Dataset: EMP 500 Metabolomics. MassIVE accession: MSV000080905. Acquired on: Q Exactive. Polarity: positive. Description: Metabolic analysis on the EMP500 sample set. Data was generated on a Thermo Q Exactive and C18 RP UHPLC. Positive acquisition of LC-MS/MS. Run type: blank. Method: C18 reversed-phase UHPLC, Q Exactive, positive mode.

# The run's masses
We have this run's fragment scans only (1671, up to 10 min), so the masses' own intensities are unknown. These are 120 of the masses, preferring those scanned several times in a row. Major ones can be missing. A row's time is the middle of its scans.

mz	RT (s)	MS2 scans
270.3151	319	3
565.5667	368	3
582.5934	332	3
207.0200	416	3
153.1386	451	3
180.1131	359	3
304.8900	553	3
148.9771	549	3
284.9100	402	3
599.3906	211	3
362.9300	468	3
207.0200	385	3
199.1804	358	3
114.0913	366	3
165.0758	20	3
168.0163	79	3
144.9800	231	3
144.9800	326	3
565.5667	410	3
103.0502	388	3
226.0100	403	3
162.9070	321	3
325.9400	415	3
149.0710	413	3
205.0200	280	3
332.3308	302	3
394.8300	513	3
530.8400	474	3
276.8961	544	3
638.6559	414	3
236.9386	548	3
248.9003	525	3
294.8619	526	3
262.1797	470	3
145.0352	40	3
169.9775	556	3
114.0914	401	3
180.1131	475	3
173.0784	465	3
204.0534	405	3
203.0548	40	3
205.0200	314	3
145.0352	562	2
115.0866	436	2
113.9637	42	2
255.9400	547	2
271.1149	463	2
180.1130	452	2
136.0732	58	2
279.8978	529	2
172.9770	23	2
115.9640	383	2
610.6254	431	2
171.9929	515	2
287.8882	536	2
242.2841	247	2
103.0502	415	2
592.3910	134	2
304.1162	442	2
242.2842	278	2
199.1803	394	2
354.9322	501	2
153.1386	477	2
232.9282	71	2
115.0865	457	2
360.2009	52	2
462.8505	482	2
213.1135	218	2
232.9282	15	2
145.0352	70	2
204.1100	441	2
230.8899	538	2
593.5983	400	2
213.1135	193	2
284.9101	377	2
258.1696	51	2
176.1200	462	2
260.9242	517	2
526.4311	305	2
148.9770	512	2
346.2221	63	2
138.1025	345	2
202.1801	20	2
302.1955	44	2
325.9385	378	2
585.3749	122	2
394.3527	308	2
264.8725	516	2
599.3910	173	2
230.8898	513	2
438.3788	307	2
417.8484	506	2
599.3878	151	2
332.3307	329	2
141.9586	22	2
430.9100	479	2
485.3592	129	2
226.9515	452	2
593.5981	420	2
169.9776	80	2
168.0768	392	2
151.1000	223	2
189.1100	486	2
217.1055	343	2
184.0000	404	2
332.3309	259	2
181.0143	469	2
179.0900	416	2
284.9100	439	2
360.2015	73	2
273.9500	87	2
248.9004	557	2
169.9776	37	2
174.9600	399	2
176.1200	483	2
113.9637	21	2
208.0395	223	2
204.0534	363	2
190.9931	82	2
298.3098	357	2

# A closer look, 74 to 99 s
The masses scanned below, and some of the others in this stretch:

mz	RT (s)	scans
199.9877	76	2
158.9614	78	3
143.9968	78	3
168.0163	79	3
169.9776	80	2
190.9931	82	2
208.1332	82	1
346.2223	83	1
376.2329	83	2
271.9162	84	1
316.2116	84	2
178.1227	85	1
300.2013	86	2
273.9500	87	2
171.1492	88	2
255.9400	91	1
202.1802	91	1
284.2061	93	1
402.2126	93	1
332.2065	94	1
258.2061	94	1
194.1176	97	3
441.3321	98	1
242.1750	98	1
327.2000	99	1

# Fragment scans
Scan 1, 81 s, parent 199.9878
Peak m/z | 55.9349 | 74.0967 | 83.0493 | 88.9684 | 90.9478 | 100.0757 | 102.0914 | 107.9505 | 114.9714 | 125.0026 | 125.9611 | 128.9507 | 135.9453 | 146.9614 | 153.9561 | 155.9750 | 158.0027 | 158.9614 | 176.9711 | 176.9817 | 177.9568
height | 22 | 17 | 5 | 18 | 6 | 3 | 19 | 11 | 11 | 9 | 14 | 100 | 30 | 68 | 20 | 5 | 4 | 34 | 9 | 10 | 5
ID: Likely inorganic or metal-containing ion. Confidence 0.80.

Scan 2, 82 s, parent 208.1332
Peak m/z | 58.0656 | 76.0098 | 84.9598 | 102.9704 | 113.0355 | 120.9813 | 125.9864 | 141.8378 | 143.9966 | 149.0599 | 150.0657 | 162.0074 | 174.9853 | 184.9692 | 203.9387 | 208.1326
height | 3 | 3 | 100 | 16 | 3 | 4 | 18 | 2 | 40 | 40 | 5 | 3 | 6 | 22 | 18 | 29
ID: Ion formula probably C12H18NO2+. Much of the strong signal is not assigned to this ion.

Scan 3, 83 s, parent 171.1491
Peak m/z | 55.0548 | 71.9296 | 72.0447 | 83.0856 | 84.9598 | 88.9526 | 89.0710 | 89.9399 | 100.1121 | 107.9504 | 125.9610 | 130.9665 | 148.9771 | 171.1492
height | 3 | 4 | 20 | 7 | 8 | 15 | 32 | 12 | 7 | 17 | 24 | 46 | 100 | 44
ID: Ion formula probably C9H19N2O+. Much of the strong signal is not assigned to this ion.

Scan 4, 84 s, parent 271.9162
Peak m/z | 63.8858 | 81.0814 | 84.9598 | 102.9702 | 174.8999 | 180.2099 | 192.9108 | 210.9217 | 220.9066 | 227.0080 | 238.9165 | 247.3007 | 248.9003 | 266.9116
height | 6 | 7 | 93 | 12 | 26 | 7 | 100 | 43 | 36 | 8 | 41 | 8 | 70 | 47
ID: Likely inorganic or metal-containing ion. Confidence 0.80.

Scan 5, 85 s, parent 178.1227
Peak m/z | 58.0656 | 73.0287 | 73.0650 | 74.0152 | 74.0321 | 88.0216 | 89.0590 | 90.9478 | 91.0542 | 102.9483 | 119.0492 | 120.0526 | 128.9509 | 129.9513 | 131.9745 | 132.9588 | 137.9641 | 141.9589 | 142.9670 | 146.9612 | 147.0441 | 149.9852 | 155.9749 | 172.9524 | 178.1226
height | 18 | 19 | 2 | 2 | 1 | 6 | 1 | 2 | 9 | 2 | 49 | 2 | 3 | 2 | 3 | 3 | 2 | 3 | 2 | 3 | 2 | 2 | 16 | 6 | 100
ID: [M]+ of C11H16NO; best candidate, uncertain: trimethyl(phenacyl)azanium, C[N+](C)(C)CC(=O)c1ccccc1. Confidence 0.56.
Annotated peaks: 178.1226 C11H16NO+ (precursor); 119.0492 C8H7O+; 91.0542 C7H7+; 73.0650 C4H9O+; 58.0656 C3H8N+
Ranked candidates for C11H16NO [M]+: trimethyl(phenacyl)azanium, C[N+](C)(C)CC(=O)c1ccccc1, p=0.56; not listed, p=0.44

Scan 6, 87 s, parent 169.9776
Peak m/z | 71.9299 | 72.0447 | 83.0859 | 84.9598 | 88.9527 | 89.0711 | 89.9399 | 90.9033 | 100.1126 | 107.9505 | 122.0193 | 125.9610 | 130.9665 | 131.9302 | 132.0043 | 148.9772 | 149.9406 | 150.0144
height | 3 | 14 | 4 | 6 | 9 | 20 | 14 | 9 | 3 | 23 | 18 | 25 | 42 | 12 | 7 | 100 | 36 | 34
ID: Likely inorganic or metal-containing ion. Confidence 0.80.

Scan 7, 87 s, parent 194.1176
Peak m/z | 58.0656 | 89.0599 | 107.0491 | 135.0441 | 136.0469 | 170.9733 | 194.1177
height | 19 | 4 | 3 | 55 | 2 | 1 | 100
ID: Likely formula C11H16NO2 ([M]+, ion C11H16NO2+). Confidence 0.88.
Annotated peaks: 194.1177 C11H16NO2+ (precursor); 135.0441 C8H7O2+; 107.0491 C7H7O+; 58.0656 C3H8N+
Ranked candidates for C11H16NO2 [M]+: (4-carboxyphenyl)methyl-trimethylazanium, C[N+](C)(C)Cc1ccc(C(=O)O)cc1, p=0.57; (3-carboxyphenyl)methyl-trimethylazanium, C[N+](C)(C)Cc1cccc(C(=O)O)c1, p=0.06; not listed, p=0.37

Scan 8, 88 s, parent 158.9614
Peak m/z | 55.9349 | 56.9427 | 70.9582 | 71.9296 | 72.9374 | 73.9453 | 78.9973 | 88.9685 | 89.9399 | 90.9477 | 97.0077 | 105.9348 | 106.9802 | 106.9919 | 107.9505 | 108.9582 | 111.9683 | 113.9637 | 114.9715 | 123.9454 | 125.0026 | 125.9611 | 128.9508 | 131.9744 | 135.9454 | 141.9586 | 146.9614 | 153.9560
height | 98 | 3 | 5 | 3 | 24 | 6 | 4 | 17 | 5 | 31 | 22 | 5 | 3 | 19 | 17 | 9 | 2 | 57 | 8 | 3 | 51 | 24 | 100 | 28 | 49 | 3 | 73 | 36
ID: Likely salt cluster ion. Confidence 0.80.

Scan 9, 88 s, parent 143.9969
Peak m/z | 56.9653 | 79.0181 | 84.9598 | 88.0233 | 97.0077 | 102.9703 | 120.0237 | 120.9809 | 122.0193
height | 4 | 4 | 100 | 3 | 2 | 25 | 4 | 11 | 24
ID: Likely inorganic or metal-containing ion. Confidence 0.80.

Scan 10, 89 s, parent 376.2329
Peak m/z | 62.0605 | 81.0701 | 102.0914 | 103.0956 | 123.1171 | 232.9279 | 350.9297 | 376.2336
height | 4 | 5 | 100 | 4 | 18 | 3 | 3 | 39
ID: Ion formula probably C18H34NO7+. Confidence 0.58.
Annotated peaks: 376.2336 C18H34NO7+ (precursor); 123.1171 C9H15+; 102.0914 C5H12NO+; 81.0701 C6H9+; 62.0605 C2H8NO+

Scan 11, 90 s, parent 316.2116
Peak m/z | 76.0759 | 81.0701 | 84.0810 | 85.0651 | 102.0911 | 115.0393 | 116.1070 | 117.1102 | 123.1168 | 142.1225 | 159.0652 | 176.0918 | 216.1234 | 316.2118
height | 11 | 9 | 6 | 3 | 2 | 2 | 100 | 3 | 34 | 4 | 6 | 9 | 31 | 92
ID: [M+H]+ of C16H29NO5; best candidate, uncertain: COC(=O)CCC(=O)OCCN1C(C)(C)CC(O)CC1(C)C. Confidence 0.64.
Annotated peaks: 316.2118 C16H30NO5+ (precursor); 216.1234 C10H18NO4+; 176.0918 C7H14NO4+; 159.0652 C7H11O4+; 142.1225 C8H16NO+; 123.1168 C9H15+; 116.1070 C6H14NO+; 84.0810 C5H10N+; 81.0701 C6H9+; 76.0759 C3H10NO+
Ranked candidates for C16H29NO5 [M+H]+: COC(=O)CCC(=O)OCCN1C(C)(C)CC(O)CC1(C)C, p=0.64; C=C(CC(=O)OC)OOCCN1C(C)(C)CC(O)CC1(C)C, p=0.07; COC(=O)CCC(=O)OCCN1C(C)(C)CCC(O)C1(C)C, p=0.03; not listed, p=0.26

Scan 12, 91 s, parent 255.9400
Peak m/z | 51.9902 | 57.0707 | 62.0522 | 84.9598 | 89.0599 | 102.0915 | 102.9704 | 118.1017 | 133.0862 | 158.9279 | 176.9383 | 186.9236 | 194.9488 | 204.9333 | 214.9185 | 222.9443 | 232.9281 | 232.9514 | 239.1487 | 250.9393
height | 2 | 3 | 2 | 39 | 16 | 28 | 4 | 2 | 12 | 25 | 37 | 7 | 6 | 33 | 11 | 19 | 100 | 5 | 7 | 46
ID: Likely inorganic or metal-containing ion. Confidence 0.80.

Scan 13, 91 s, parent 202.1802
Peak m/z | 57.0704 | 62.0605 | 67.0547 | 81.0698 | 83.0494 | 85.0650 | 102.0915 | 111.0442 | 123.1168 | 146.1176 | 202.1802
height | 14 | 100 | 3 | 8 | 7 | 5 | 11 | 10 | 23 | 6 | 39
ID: [M+H]+ of C11H23NO2, probably 4-Hydroxy-1-(2-hydroxyethyl)-2,2,6,6-tetramethylpiperidine, CC1(C)CC(O)CC(C)(C)N1CCO. Confidence 0.85.
Annotated peaks: 202.1802 C11H24NO2+ (precursor); 146.1176 C7H16NO2+; 123.1168 C9H15+; 102.0915 C5H12NO+; 85.0650 C5H9O+; 83.0494 C5H7O+; 81.0698 C6H9+; 62.0605 C2H8NO+; 57.0704 C4H9+
Ranked candidates for C11H23NO2 [M+H]+: 4-Hydroxy-1-(2-hydroxyethyl)-2,2,6,6-tetramethylpiperidine, CC1(C)CC(O)CC(C)(C)N1CCO, p=0.85; not listed, p=0.15

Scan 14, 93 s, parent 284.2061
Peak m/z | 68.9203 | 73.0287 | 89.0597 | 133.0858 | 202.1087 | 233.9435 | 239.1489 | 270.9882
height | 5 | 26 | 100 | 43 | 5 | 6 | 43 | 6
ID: Likely formula C12H26O6 ([M+NH4]+, ion C12H30NO6+). Confidence 0.90. Class: Organooxygen compounds.
Annotated peaks: 239.1489 C10H23O6+; 133.0858 C6H13O3+; 89.0597 C4H9O2+; 73.0287 C3H5O2+
Ranked candidates for C12H26O6 [M+NH4]+: 3,6,9,12,15-Pentaoxaheptadecan-1-ol, CCOCCOCCOCCOCCOCCO, p=0.54; not listed, p=0.46

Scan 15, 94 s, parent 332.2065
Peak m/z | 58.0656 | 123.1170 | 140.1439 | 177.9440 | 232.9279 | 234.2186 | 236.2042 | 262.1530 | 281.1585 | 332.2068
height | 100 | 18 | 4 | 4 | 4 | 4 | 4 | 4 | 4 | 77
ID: Likely formula C16H29NO6 ([M+H]+, ion C16H30NO6+). A better scan would help confirm this. Confidence 0.71.
Annotated peaks: 332.2068 C16H30NO6+ (precursor); 123.1170 C9H15+; 58.0656 C3H8N+
Ranked candidates for C16H29NO6 [M+H]+: 3-hydroxyundecanoyl glutamic acid, CCCCCCCCC(O)CC(=O)NC(CCC(=O)O)C(=O)O (in silico), p=0.04; 3-hydroxydecanoyl L-2-aminoadipic acid, CCCCCCCC(O)CC(=O)NC(CCCC(=O)O)C(=O)O (in silico), p=0.03; CC(O)C(NC(=O)CCCCCCCCCCC(=O)O)C(=O)O (in silico), p=0.03; not listed, p=0.90

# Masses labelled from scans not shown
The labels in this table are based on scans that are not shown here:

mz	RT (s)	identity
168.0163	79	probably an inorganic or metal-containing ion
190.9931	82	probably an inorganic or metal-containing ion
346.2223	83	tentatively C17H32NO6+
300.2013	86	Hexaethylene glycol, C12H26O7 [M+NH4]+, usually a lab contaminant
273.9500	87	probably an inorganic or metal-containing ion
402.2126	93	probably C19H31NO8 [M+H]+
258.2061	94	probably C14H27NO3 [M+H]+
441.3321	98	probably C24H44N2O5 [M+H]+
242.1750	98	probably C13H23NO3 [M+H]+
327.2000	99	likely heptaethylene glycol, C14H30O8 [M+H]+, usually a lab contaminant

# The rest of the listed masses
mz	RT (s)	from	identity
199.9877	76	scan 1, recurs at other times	probably an inorganic or metal-containing ion (perhaps background, or a peak's tail)
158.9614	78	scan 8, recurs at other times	probably a salt cluster ion (perhaps background, or a peak's tail)
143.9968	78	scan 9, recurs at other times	probably an inorganic or metal-containing ion (perhaps background, or a peak's tail)
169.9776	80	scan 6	probably an inorganic or metal-containing ion
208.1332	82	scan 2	tentatively C12H18NO2+ (the spectrum may be mixed)
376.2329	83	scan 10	tentatively C18H34NO7+
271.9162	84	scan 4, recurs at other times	probably an inorganic or metal-containing ion (perhaps background, or a peak's tail)
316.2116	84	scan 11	tentatively COC(=O)CCC(=O)OCCN1C(C)(C)CC(O)CC1(C)C, C16H29NO5 [M+H]+, usually a lab contaminant
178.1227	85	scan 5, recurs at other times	tentatively trimethyl(phenacyl)azanium, C11H16NO [M]+ (perhaps background, or a peak's tail)
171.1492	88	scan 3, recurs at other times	tentatively C9H19N2O+ (the spectrum may be mixed) (perhaps background, or a peak's tail)
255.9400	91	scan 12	probably an inorganic or metal-containing ion
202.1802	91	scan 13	likely 4-Hydroxy-1-(2-hydroxyethyl)-2,2,6,6-tetramethylpiperidine, C11H23NO2 [M+H]+, usually a lab contaminant
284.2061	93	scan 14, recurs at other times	probably C12H26O6 [M+NH4]+ (perhaps background, or a peak's tail)
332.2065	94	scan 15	probably C16H29NO6 [M+H]+
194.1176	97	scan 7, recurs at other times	probably C11H16NO2 [M]+ (perhaps background, or a peak's tail)